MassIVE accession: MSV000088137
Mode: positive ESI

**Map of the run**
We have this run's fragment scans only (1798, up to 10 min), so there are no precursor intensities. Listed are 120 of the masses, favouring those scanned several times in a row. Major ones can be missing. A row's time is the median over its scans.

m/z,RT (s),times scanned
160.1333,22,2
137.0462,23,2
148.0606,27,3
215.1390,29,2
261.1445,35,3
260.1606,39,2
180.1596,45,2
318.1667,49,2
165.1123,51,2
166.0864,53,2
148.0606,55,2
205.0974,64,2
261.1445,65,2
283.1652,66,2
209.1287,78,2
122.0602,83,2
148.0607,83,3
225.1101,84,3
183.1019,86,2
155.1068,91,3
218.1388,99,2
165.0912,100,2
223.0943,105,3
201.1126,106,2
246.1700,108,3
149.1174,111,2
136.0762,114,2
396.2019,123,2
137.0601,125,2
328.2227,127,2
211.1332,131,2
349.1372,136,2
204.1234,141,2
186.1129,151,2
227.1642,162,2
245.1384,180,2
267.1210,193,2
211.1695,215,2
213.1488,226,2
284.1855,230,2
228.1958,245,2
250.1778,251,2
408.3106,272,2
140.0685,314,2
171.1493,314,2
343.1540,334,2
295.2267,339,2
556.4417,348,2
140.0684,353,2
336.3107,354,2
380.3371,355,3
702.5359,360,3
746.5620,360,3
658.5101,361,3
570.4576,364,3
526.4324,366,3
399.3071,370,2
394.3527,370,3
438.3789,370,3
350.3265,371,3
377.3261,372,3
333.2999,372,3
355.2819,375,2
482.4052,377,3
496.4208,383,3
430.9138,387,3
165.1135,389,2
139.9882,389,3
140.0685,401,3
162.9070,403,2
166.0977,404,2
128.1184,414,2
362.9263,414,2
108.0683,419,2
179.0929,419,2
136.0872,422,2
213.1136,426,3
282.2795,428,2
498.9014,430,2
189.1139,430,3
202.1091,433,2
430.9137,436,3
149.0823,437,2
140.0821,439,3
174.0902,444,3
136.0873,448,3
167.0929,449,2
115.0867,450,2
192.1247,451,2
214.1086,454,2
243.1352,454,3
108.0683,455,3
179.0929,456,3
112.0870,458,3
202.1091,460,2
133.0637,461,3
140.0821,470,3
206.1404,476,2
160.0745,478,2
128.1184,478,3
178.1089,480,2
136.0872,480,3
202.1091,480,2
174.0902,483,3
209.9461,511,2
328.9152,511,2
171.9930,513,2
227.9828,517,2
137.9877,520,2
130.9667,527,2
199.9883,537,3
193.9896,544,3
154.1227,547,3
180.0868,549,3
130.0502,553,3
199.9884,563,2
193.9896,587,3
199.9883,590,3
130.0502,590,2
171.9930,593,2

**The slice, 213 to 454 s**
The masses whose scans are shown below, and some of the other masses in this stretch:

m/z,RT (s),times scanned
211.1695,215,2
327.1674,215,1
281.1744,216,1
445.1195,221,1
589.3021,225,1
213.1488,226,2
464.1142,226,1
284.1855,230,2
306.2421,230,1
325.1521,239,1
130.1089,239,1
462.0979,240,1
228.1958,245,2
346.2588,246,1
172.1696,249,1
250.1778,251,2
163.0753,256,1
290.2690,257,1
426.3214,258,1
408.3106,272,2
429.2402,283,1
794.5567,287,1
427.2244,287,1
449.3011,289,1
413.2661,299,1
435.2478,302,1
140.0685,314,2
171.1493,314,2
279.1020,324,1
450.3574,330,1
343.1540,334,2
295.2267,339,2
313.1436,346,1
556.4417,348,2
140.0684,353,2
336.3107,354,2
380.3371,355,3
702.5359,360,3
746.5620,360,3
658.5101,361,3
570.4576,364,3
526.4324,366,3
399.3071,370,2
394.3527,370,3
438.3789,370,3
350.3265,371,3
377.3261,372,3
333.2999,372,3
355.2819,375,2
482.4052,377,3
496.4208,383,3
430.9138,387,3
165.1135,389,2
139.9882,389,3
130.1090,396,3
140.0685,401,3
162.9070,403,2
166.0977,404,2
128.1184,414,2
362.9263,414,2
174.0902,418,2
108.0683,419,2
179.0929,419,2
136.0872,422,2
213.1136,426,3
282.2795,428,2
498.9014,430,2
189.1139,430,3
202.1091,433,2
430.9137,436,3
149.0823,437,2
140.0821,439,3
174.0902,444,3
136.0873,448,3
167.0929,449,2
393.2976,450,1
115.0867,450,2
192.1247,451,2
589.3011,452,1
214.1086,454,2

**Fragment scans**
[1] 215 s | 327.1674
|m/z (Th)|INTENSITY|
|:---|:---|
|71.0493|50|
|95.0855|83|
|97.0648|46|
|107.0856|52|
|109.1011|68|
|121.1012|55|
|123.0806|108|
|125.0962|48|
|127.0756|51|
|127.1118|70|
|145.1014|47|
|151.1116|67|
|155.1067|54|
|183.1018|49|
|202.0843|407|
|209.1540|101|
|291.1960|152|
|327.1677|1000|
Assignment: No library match. No confident formula. Small ions: 155.1067 C9H15O2+, 151.1116 C10H15O+, 145.1014 C11H13+, 127.1118 C8H15O+, 127.0756 C7H11O2+, 125.0962 C8H13O+, 123.0806 C8H11O+, 121.1012 C9H13+, 109.1011 C8H13+, 107.0856 C8H11+, 97.0648 C6H9O+, 95.0855 C7H11+, 71.0493 C4H7O+.

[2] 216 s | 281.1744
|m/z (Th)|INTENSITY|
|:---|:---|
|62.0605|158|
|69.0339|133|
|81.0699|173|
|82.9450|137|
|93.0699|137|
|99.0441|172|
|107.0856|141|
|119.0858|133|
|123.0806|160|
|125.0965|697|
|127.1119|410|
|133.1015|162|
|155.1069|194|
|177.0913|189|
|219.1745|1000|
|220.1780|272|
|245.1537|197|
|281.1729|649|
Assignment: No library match. No confident formula. Precursor loses 2 H2O to 245.1537. Small ions: 155.1069 C9H15O2+, 133.1015 C10H13+, 127.1119 C8H15O+, 125.0965 C8H13O+, 123.0806 C8H11O+, 119.0858 C9H11+, 107.0856 C8H11+, 99.0441 C5H7O2+, 93.0699 C7H9+, 81.0699 C6H9+, 69.0339 C4H5O+, 62.0605 C2H8NO+.

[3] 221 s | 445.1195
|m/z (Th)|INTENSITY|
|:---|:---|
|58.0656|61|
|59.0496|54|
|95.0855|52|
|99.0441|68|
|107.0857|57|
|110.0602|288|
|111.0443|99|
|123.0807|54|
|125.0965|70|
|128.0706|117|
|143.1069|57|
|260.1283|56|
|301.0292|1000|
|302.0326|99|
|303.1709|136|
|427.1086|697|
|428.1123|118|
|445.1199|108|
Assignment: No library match. No confident formula. Precursor loses H2O to 427.1086. Small ions: 143.1069 C8H15O2+, 128.0706 C6H10NO2+, 125.0965 C8H13O+, 123.0807 C8H11O+, 111.0443 C6H7O2+, 110.0602 C6H8NO+, 107.0857 C8H11+, 99.0441 C5H7O2+, 95.0855 C7H11+, 59.0496 C3H7O+, 58.0656 C3H8N+.

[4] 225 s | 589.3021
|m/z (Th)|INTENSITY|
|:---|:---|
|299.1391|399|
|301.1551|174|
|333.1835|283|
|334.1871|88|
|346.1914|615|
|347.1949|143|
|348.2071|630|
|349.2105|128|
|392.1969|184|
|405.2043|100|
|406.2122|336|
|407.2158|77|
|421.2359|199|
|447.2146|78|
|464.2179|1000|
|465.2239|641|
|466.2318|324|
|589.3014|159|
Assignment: Ion C33H41N4O6+, likely [M+H]+ of C33H40N4O6; structure open. Class: Tetrapyrroles and derivatives.
Assigned peaks: 299.1391: C17H19N2O3+; 301.1551: C17H21N2O3+; 333.1835: C21H23N3O+•; 346.1914: C22H24N3O+; 348.2071: C22H26N3O+; 392.1969: C23H26N3O3+ loss of C10H15NO3; 406.2122: C24H28N3O3+ loss of C9H13NO3; 421.2359: C25H31N3O3+•; 464.2179: C26H30N3O5+ loss of C7H11NO; 589.3014: precursor
Possible structures for C33H40N4O6 [M+H]+ (probability): CC=C1C(=CC2=NC(=Cc3[nH]c(CC4NC(=O)C(CC)=C4C)c(C)c3CCC(=O)O)C(CCC(=O)O)=C2C)NC(=O)C1C (in silico) 13%; not listed 87%

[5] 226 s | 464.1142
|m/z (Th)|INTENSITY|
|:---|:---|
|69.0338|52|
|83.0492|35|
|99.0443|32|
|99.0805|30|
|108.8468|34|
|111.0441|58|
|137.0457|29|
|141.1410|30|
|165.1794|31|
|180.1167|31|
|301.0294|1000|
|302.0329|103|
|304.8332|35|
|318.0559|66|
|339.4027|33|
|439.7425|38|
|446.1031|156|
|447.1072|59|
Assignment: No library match. No confident formula. Precursor loses H2O to 446.1031. Small ions: 111.0441 C6H7O2+, 69.0338 C4H5O+.

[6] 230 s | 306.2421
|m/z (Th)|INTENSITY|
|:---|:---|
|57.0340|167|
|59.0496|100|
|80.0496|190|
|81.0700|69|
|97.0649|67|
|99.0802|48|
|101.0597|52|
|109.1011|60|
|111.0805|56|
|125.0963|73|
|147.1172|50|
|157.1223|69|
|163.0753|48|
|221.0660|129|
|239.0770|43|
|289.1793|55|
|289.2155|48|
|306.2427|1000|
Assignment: Ion formula probably C19H32NO2+.
Assigned peaks: 57.0340: C3H5O+; 59.0496: C3H7O+; 80.0496: C5H6N+; 81.0700: C6H9+; 97.0649: C6H9O+; 99.0802: C6H11O+; 101.0597: C5H9O2+; 109.1011: C8H13+ loss of C11H19NO2; 111.0805: C7H11O+ loss of C12H21NO; 125.0963: C8H13O+ loss of C11H19NO; 147.1172: C11H15+ loss of C8H17NO2; 157.1223: C9H17O2+ loss of C10H15N; 163.0753: C10H11O2+ loss of C9H21N; 306.2427: precursor

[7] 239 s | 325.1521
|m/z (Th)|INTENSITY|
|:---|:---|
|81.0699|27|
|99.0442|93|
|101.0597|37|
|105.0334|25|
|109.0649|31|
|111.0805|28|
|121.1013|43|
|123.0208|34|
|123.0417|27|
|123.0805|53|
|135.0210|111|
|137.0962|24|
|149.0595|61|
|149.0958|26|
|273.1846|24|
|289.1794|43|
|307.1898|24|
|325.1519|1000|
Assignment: Ion formula probably C17H22N2NaO3+. This ion alone may not settle the call.
Assigned peaks: 81.0699: C6H9+; 99.0442: C5H7O2+; 101.0597: C5H9O2+; 105.0334: C7H5O+; 109.0649: C7H9O+; 111.0805: C7H11O+; 121.1013: C9H13+; 123.0417: C5H8NaO2+; 123.0805: C8H11O+; 137.0962: C9H13O+ loss of C8H9N2NaO2; 149.0595: C9H9O2+ loss of C8H13N2NaO; 149.0958: C10H13O+ loss of C7H9N2NaO2; 325.1519: precursor

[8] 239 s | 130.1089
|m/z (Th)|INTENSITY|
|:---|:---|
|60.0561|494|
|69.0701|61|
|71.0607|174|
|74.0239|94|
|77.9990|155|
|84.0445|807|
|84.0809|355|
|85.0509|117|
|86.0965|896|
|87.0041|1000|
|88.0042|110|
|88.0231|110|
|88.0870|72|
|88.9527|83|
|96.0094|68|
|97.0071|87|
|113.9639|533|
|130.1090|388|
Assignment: Ion formula probably C4H12N5+. Some main peaks are unassigned, so the spectrum may be mixed.

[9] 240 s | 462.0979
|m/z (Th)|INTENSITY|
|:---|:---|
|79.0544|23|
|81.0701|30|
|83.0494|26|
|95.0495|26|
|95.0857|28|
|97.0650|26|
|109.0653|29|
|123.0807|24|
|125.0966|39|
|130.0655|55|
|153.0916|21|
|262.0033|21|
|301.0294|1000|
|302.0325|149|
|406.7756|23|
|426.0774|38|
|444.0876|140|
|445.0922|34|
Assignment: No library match. Tentative formulas, best first: C22H22Cl2N3O4+ 0.10. Precursor loses H2O to 444.0876. Small ions: 130.0655 C9H8N+.

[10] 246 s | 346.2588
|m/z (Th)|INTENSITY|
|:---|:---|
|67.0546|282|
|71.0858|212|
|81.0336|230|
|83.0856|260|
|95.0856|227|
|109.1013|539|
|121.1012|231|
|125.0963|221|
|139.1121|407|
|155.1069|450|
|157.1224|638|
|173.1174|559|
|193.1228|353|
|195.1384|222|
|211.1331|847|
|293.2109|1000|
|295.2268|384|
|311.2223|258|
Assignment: Ion C18H36NO5+, likely [M+NH4]+ of C18H32O5; structure open.
Assigned peaks: 67.0546: C5H7+; 71.0858: C5H11+; 81.0336: C5H5O+; 83.0856: C6H11+; 95.0856: C7H11+; 109.1013: C8H13+; 121.1012: C9H13+; 125.0963: C8H13O+; 139.1121: C9H15O+; 155.1069: C9H15O2+ loss of C9H21NO3; 157.1224: C9H17O2+ loss of C9H19NO3; 173.1174: C9H17O3+ loss of C9H19NO2; 293.2109: C18H29O3+ loss of 2 H2O + NH3; 311.2223: C18H31O4+ loss of H2O + NH3

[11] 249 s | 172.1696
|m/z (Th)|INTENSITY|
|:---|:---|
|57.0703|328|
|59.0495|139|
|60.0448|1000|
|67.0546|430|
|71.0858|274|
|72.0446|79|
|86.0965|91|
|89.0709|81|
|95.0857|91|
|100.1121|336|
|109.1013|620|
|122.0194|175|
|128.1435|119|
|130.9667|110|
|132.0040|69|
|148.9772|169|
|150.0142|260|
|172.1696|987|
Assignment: Ion C10H22NO+, likely [M+H]+ of C10H21NO; structure open.
Assigned peaks: 57.0703: C4H9+ loss of C6H13NO; 59.0495: C3H7O+ loss of C7H15N; 60.0448: C2H6NO+ loss of C8H16; 67.0546: C5H7+; 71.0858: C5H11+ loss of C5H11NO; 72.0446: C3H6NO+ loss of C7H16; 86.0965: C5H12N+ loss of C5H10O; 95.0857: C7H11+; 100.1121: C6H14N+ loss of C4H8O; 109.1013: C8H13+; 128.1435: C8H18N+ loss of C2H4O; 172.1696: precursor

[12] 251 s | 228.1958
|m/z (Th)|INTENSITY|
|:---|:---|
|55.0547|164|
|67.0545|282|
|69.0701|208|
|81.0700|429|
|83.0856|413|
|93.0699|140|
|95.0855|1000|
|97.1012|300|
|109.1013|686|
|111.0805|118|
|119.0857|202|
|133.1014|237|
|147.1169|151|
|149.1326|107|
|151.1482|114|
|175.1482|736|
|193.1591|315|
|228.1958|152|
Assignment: The ion is C13H26NO2+. Class: Fatty Acyls.
Assigned peaks: 55.0547: C4H7+ loss of C9H19NO2; 67.0545: C5H7+ loss of C8H19NO2; 69.0701: C5H9+ loss of C8H17NO2; 81.0700: C6H9+ loss of C7H17NO2; 83.0856: C6H11+ loss of C7H15NO2; 93.0699: C7H9+; 95.0855: C7H11+ loss of C6H15NO2; 97.1012: C7H13+ loss of C6H13NO2; 109.1013: C8H13+ loss of C5H13NO2; 111.0805: C7H11O+ loss of C6H15NO; 119.0857: C9H11+; 133.1014: C10H13+; 147.1169: C11H15+; 149.1326: C11H17+; 151.1482: C11H19+ loss of C2H7NO2; 175.1482: C13H19+ loss of 2 H2O + NH3; 193.1591: C13H21O+ loss of H2O + NH3; 228.1958: precursor

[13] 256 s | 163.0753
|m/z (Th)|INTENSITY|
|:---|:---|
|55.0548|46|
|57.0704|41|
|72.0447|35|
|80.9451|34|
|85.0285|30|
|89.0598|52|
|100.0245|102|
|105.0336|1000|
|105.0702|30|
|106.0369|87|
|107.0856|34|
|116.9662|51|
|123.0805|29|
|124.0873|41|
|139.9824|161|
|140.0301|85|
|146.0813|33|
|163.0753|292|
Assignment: The ion is C10H11O2+.
Assigned peaks: 55.0548: C4H7+ loss of C6H4O2; 105.0336: C7H5O+ loss of C3H6O; 163.0753: precursor
Possible structures (probability): 3-hydroxypropyl benzoate, O=C(OCCCO)c1ccccc1 as [M+H-H2O]+ 5%; Benzoylacetone, CC(=O)CC(=O)c1ccccc1 as [M+H]+ 5%; Allyl benzoate, C=CCOC(=O)c1ccccc1 as [M+H]+ 4%; not listed 86%

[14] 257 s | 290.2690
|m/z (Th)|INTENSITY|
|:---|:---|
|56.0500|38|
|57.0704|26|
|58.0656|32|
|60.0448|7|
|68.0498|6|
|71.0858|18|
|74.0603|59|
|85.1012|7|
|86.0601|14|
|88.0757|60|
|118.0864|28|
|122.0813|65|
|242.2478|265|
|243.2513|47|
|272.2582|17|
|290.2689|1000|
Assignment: The ion is C16H36NO3+. Class: Organonitrogen compounds.
Assigned peaks: 56.0500: C3H6N+; 57.0704: C4H9+; 58.0656: C3H8N+; 71.0858: C5H11+; 74.0603: C3H8NO+; 86.0601: C4H8NO+; 88.0757: C4H10NO+; 118.0864: C5H12NO2+ loss of C11H24O; 122.0813: C4H12NO3+ loss of C12H24; 242.2478: C15H32NO+ loss of CH4O2; 272.2582: C16H34NO2+ loss of H2O; 290.2689: precursor

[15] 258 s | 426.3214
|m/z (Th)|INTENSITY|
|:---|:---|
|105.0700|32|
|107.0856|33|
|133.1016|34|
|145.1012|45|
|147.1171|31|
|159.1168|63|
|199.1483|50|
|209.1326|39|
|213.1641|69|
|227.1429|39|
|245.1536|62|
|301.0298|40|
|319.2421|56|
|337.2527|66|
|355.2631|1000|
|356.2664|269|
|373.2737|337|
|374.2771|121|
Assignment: cholic acid, C24H40O5, [M+NH4]+, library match (level 2). SMILES CC(CCC(=O)O)C1CCC2C3C(O)CC4CC(O)CCC4(C)C3CC(O)C12C. (Lipids and lipid-like molecules / Steroids and steroid derivatives).
Assigned peaks: 105.0700: C8H9+; 107.0856: C8H11+; 133.1016: C10H13+; 145.1012: C11H13+; 147.1171: C11H15+; 159.1168: C12H15+; 199.1483: C15H19+; 209.1326: C16H17+; 213.1641: C16H21+; 227.1429: C16H19O+; 337.2527: C24H33O+; 355.2631: C24H35O2+; 373.2737: C24H37O3+ loss of 2 H2O + NH3

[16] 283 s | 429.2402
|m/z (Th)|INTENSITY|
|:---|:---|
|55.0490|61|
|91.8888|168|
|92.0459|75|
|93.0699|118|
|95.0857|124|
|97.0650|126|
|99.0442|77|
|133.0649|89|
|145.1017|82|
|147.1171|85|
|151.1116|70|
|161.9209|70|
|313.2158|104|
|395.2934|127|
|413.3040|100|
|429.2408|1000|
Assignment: Ion formula probably C24H38KO4+. A better scan would help confirm this.
Assigned peaks: 93.0699: C7H9+; 95.0857: C7H11+; 97.0650: C6H9O+; 99.0442: C5H7O2+; 133.0649: C9H9O+; 145.1017: C11H13+; 147.1171: C11H15+; 151.1116: C10H15O+; 313.2158: C21H29O2+; 429.2408: precursor

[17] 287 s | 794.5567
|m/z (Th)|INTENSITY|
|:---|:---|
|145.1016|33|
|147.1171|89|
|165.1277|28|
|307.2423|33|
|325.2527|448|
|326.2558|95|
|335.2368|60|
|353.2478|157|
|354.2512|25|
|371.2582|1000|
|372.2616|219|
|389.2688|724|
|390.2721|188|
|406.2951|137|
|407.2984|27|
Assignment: [2M+NH4]+ of C24H36O4; best candidate, uncertain: 3,12-Diketocholanic acid, CC(CCC(=O)O)C1CCC2C3CCC4CC(=O)CCC4(C)C3CC(=O)C12C. Class: Steroids and steroid derivatives. This ion alone may not settle the call.
Assigned peaks: 147.1171: C11H15+; 325.2527: C23H33O+; 335.2368: C24H31O+; 353.2478: C24H33O2+; 371.2582: C24H35O3+; 389.2688: C24H37O4+; 406.2951: C24H40NO4+

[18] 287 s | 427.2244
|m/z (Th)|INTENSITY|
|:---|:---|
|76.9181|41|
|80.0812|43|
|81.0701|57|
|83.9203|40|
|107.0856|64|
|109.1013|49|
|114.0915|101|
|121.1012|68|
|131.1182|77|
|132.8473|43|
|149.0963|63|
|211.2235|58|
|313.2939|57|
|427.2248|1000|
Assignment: Ion formula probably C24H36KO4+. A better scan would help confirm this.

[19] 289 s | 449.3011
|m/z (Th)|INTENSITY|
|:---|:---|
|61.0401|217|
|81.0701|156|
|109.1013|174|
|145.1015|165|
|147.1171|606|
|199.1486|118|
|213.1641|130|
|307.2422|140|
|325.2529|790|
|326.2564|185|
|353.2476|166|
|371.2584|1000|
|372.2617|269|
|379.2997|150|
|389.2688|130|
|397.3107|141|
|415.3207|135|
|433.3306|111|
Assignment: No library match. Tentative formulas, best first: C25H41N2O5+ 0.71. Assuming C25H41N2O5+: assigned product ions: 389.2688 C24H37O4+, 371.2584 C24H35O3+, 353.2476 C24H33O2+, 325.2529 C23H33O+, 307.2422 C23H31+, 213.1641 C16H21+, 199.1486 C15H19+, 147.1171 C11H15+, 145.1015 C11H13+, 109.1013 C8H13+, 81.0701 C6H9+.

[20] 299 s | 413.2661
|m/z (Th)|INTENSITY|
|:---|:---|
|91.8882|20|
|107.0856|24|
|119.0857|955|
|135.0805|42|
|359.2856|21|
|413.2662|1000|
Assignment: Tentatively 7alpha-hydroxy-3-oxo-5beta-cholan-24-oate, CC(CCC(=O)O)C1CCC2C3C(O)CC4CC(=O)CCC4(C)C3CCC12C or a related isomer (C24H38O4, [M+Na]+).
Assigned peaks: 119.0857: C9H11+; 135.0805: C9H11O+; 413.2662: precursor
Possible structures for C24H38O4 [M+Na]+ (probability): 7alpha-hydroxy-3-oxo-5beta-cholan-24-oate, CC(CCC(=O)O)C1CCC2C3C(O)CC4CC(=O)CCC4(C)C3CCC12C 27%; CC(CCC(=O)O)C1CCC2C3CC(=O)C4CC(O)CCC4(C)C3CCC12C 17%; Apocholic acid, CC(CCC(=O)O)C1CCC2=C3CCC4CC(O)CCC4(C)C3CC(O)C21C 13%; 3beta-Hydroxy-11-oxo-5beta-cholan-24-oic Acid, CC(CCC(=O)O)C1CCC2C3CCC4CC(O)CCC4(C)C3C(=O)CC12C 7%; not listed 36%

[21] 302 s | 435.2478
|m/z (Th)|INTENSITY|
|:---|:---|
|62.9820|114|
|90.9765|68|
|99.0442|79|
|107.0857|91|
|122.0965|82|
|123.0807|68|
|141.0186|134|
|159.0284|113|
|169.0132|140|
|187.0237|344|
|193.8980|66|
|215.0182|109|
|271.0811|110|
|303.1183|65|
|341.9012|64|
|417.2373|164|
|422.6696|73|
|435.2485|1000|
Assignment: Comes out with scan 20, and the two masses fit one molecule, C24H38O4, as [M+Na]+ there and [M+2Na-H]+ here. From this scan alone: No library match. Tentative formulas, best first: C19H41NaO7P+ 0.19. Precursor loses H2O to 417.2373. Small ions: 141.0186 C6H5O4+, 123.0807 C8H11O+, 122.0965 C8H12N+, 107.0857 C8H11+, 99.0442 C5H7O2+.

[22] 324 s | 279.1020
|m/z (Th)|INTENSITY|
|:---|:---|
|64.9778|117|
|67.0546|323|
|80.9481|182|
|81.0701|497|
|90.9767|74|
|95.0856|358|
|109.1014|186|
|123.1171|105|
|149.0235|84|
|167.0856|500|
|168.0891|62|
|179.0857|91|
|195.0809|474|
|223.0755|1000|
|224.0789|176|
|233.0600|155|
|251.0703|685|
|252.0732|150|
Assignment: Ion C18H15O3+, likely [M+H]+ of C18H14O3; structure open.
Assigned peaks: 67.0546: C5H7+; 81.0701: C6H9+ loss of C12H6O3; 149.0235: C8H5O3+ loss of C10H10; 167.0856: C13H11+ loss of C5H4O3; 179.0857: C14H11+ loss of C4H4O3; 195.0809: C14H11O+ loss of C4H4O2; 223.0755: C15H11O2+ loss of C3H4O; 233.0600: C16H9O2+ loss of C2H6O; 251.0703: C16H11O3+ loss of C2H4
Possible structures for C18H14O3 [M+H]+ (probability): 2-ethoxy-3-phenylnaphthalene-1,4-dione, CCOC1=C(c2ccccc2)C(=O)c2ccccc2C1=O 35%; 2-ethoxy-6-phenylnaphthalene-1,4-dione, CCOC1=CC(=O)c2cc(-c3ccccc3)ccc2C1=O 5%; not listed 60%

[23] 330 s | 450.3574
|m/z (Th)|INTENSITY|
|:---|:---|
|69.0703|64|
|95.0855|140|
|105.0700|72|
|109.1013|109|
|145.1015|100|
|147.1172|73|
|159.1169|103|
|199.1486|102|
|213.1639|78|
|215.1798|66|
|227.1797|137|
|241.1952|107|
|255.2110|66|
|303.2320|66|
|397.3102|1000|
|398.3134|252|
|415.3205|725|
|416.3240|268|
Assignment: Ion C27H48NO4+, likely [M+NH4]+ of C27H44O4; structure open. Class: Steroids and steroid derivatives.
Assigned peaks: 69.0703: C5H9+; 95.0855: C7H11+; 105.0700: C8H9+; 109.1013: C8H13+; 145.1015: C11H13+; 147.1172: C11H15+; 159.1169: C12H15+; 199.1486: C15H19+; 213.1639: C16H21+; 215.1798: C16H23+; 227.1797: C17H23+; 241.1952: C18H25+; 303.2320: C20H31O2+ loss of C7H17NO2; 397.3102: C27H41O2+ loss of 2 H2O + NH3; 415.3205: C27H43O3+ loss of H2O + NH3
Possible structures for C27H44O4 [M+NH4]+ (probability): 3beta,7alpha-Dihydroxy-5-cholestenoate, CC(CCCC(C)C1CCC2C3C(O)C=C4CC(O)CCC4(C)C3CCC12C)C(=O)O 17%; CC(CCCC(C)C1CCC2C3=CCC4CC(O)CCC4(C)C3CC(O)C21C)C(=O)O (in silico) 3%; not listed 80%

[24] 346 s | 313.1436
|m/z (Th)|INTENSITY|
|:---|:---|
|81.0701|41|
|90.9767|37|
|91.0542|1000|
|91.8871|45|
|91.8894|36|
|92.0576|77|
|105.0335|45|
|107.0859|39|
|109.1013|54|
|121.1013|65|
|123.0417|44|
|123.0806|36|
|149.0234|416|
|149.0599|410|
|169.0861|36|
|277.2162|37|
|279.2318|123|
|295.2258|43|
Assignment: Ion C19H21O4+, likely [M+H]+ of C19H20O4; structure open.
Assigned peaks: 81.0701: C6H9+; 91.0542: C7H7+; 105.0335: C7H5O+; 109.1013: C8H13+; 121.1013: C9H13+ loss of C10H8O4; 149.0234: C8H5O3+ loss of C11H16O; 149.0599: C9H9O2+ loss of C10H12O2

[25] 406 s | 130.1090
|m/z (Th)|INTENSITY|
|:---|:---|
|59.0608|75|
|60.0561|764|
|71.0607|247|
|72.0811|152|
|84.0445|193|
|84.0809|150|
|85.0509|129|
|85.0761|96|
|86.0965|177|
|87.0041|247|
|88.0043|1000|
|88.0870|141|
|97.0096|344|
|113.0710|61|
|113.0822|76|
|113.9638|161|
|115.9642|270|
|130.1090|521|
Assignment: Ion formula probably C4H12N5+. Some main peaks are unassigned, so the spectrum may be mixed.

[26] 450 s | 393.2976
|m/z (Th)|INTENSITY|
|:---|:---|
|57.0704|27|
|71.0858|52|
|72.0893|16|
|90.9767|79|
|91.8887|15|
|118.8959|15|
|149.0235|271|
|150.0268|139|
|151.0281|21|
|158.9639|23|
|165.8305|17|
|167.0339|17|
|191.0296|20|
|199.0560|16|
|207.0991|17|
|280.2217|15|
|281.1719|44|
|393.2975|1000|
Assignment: The ion is C22H42NaO4+. A better scan would help confirm this.

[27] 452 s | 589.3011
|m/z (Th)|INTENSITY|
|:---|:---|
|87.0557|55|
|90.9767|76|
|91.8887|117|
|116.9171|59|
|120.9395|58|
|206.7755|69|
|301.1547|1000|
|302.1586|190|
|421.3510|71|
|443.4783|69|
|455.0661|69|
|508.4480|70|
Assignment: Ion formula probably C33H41N4O6+. Class: Tetrapyrroles and derivatives.
Assigned peaks: 87.0557: C3H7N2O+; 301.1547: C17H21N2O3+
Possible structures for C33H40N4O6 [M+H]+ (probability): CCC1=C(C)C(=Cc2[nH]c(Cc3[nH]c(C=C4NC(=O)C(C)=C4CC)c(C)c3CCC(=O)O)c(CCC(=O)O)c2C)NC1=O 44%; not listed 56%

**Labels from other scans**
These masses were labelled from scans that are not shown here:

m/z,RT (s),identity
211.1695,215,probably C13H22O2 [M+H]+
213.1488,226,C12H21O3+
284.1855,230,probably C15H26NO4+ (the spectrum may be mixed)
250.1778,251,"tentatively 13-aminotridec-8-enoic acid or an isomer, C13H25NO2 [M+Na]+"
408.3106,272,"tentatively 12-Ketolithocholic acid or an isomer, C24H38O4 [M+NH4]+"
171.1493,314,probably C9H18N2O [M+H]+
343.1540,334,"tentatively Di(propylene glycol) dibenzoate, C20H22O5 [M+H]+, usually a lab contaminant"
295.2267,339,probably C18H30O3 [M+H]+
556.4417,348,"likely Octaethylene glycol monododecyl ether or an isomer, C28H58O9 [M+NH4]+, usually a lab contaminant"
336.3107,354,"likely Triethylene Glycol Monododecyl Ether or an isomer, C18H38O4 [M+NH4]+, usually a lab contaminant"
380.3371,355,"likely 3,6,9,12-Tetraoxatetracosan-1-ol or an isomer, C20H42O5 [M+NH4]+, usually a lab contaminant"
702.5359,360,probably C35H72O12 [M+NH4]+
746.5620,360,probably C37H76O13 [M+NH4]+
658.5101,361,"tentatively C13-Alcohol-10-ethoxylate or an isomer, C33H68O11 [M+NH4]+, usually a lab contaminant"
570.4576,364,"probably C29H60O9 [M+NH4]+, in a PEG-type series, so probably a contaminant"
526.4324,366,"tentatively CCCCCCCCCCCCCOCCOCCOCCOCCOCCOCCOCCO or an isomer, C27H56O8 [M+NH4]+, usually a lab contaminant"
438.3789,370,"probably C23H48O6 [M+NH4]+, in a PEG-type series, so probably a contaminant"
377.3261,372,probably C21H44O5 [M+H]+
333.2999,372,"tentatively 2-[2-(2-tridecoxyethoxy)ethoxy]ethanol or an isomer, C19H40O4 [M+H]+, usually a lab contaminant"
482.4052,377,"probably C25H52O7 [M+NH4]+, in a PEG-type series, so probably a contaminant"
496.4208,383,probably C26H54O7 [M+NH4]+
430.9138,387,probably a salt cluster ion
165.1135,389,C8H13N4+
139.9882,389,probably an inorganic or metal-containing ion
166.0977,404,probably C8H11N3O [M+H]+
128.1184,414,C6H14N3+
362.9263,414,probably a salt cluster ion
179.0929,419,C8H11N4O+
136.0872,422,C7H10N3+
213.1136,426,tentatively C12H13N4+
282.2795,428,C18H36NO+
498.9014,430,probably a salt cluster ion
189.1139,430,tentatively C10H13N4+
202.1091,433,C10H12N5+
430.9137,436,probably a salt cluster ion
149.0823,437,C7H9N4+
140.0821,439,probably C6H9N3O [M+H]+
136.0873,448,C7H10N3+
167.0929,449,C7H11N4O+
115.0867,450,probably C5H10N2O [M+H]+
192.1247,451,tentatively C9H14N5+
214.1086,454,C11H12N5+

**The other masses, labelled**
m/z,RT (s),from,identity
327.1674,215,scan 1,unlabelled
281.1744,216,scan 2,unlabelled
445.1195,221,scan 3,unlabelled
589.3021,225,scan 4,probably C33H40N4O6 [M+H]+
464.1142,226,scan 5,unlabelled
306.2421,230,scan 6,tentatively C19H32NO2+
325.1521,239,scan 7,tentatively C17H22N2NaO3+
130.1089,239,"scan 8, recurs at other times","tentatively C4H12N5+ (the spectrum may be mixed) (perhaps background, or a peak's tail)"
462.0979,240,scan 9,unlabelled
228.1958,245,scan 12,C13H26NO2+
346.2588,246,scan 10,probably C18H32O5 [M+NH4]+
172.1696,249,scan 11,probably C10H21NO [M+H]+
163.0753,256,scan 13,C10H11O2+
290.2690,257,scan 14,C16H36NO3+
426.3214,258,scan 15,"putatively cholic acid, C24H40O5 [M+NH4]+"
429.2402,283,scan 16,tentatively C24H38KO4+
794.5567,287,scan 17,"tentatively 3,12-Diketocholanic acid, C24H36O4 [2M+NH4]+"
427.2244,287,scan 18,tentatively C24H36KO4+
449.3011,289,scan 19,unlabelled
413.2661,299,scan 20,"tentatively 7alpha-hydroxy-3-oxo-5beta-cholan-24-oate or an isomer, C24H38O4 [M+Na]+"
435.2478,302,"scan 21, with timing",probably [M+2Na-H]+ of the molecule that gives 413.2661 (tentatively 7alpha-hydroxy-3-oxo-5beta-cholan-24-oate or an isomer)
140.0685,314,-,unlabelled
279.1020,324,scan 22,probably C18H14O3 [M+H]+
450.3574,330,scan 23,probably C27H44O4 [M+NH4]+
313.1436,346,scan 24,probably C19H20O4 [M+H]+
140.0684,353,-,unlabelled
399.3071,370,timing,probably [M+Na]+ of the molecule that gives 377.3261 (C21H44O5)
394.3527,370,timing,probably [M+NH4]+ of the molecule that gives 377.3261 (C21H44O5)
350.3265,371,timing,"probably [M+NH4]+ of the molecule that gives 333.2999 (tentatively 2-[2-(2-tridecoxyethoxy)ethoxy]ethanol or an isomer), usually a lab contaminant"
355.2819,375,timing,"probably [M+Na]+ of the molecule that gives 333.2999 (tentatively 2-[2-(2-tridecoxyethoxy)ethoxy]ethanol or an isomer), usually a lab contaminant"
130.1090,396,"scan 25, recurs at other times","tentatively C4H12N5+ (the spectrum may be mixed) (perhaps background, or a peak's tail)"
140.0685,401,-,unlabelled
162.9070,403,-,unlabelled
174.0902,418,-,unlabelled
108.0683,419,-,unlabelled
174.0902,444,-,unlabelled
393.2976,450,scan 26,probably C22H42NaO4+
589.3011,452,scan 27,tentatively C33H41N4O6+

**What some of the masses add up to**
- At 299 s, 2 masses probably come from one molecule, tentatively 7alpha-hydroxy-3-oxo-5beta-cholan-24-oate or an isomer (C24H38O4): 413.2661 [M+Na]+ and 435.2478 [M+2Na-H]+.
- At 372 s, 3 masses probably come from one molecule, C21H44O5: 377.3261 [M+H]+, 399.3071 [M+Na]+ and 394.3527 [M+NH4]+.
- At 372 s, 3 masses probably come from one molecule, tentatively 2-[2-(2-tridecoxyethoxy)ethoxy]ethanol or an isomer (C19H40O4), usually a lab contaminant: 333.2999 [M+H]+, 355.2819 [M+Na]+ and 350.3265 [M+NH4]+.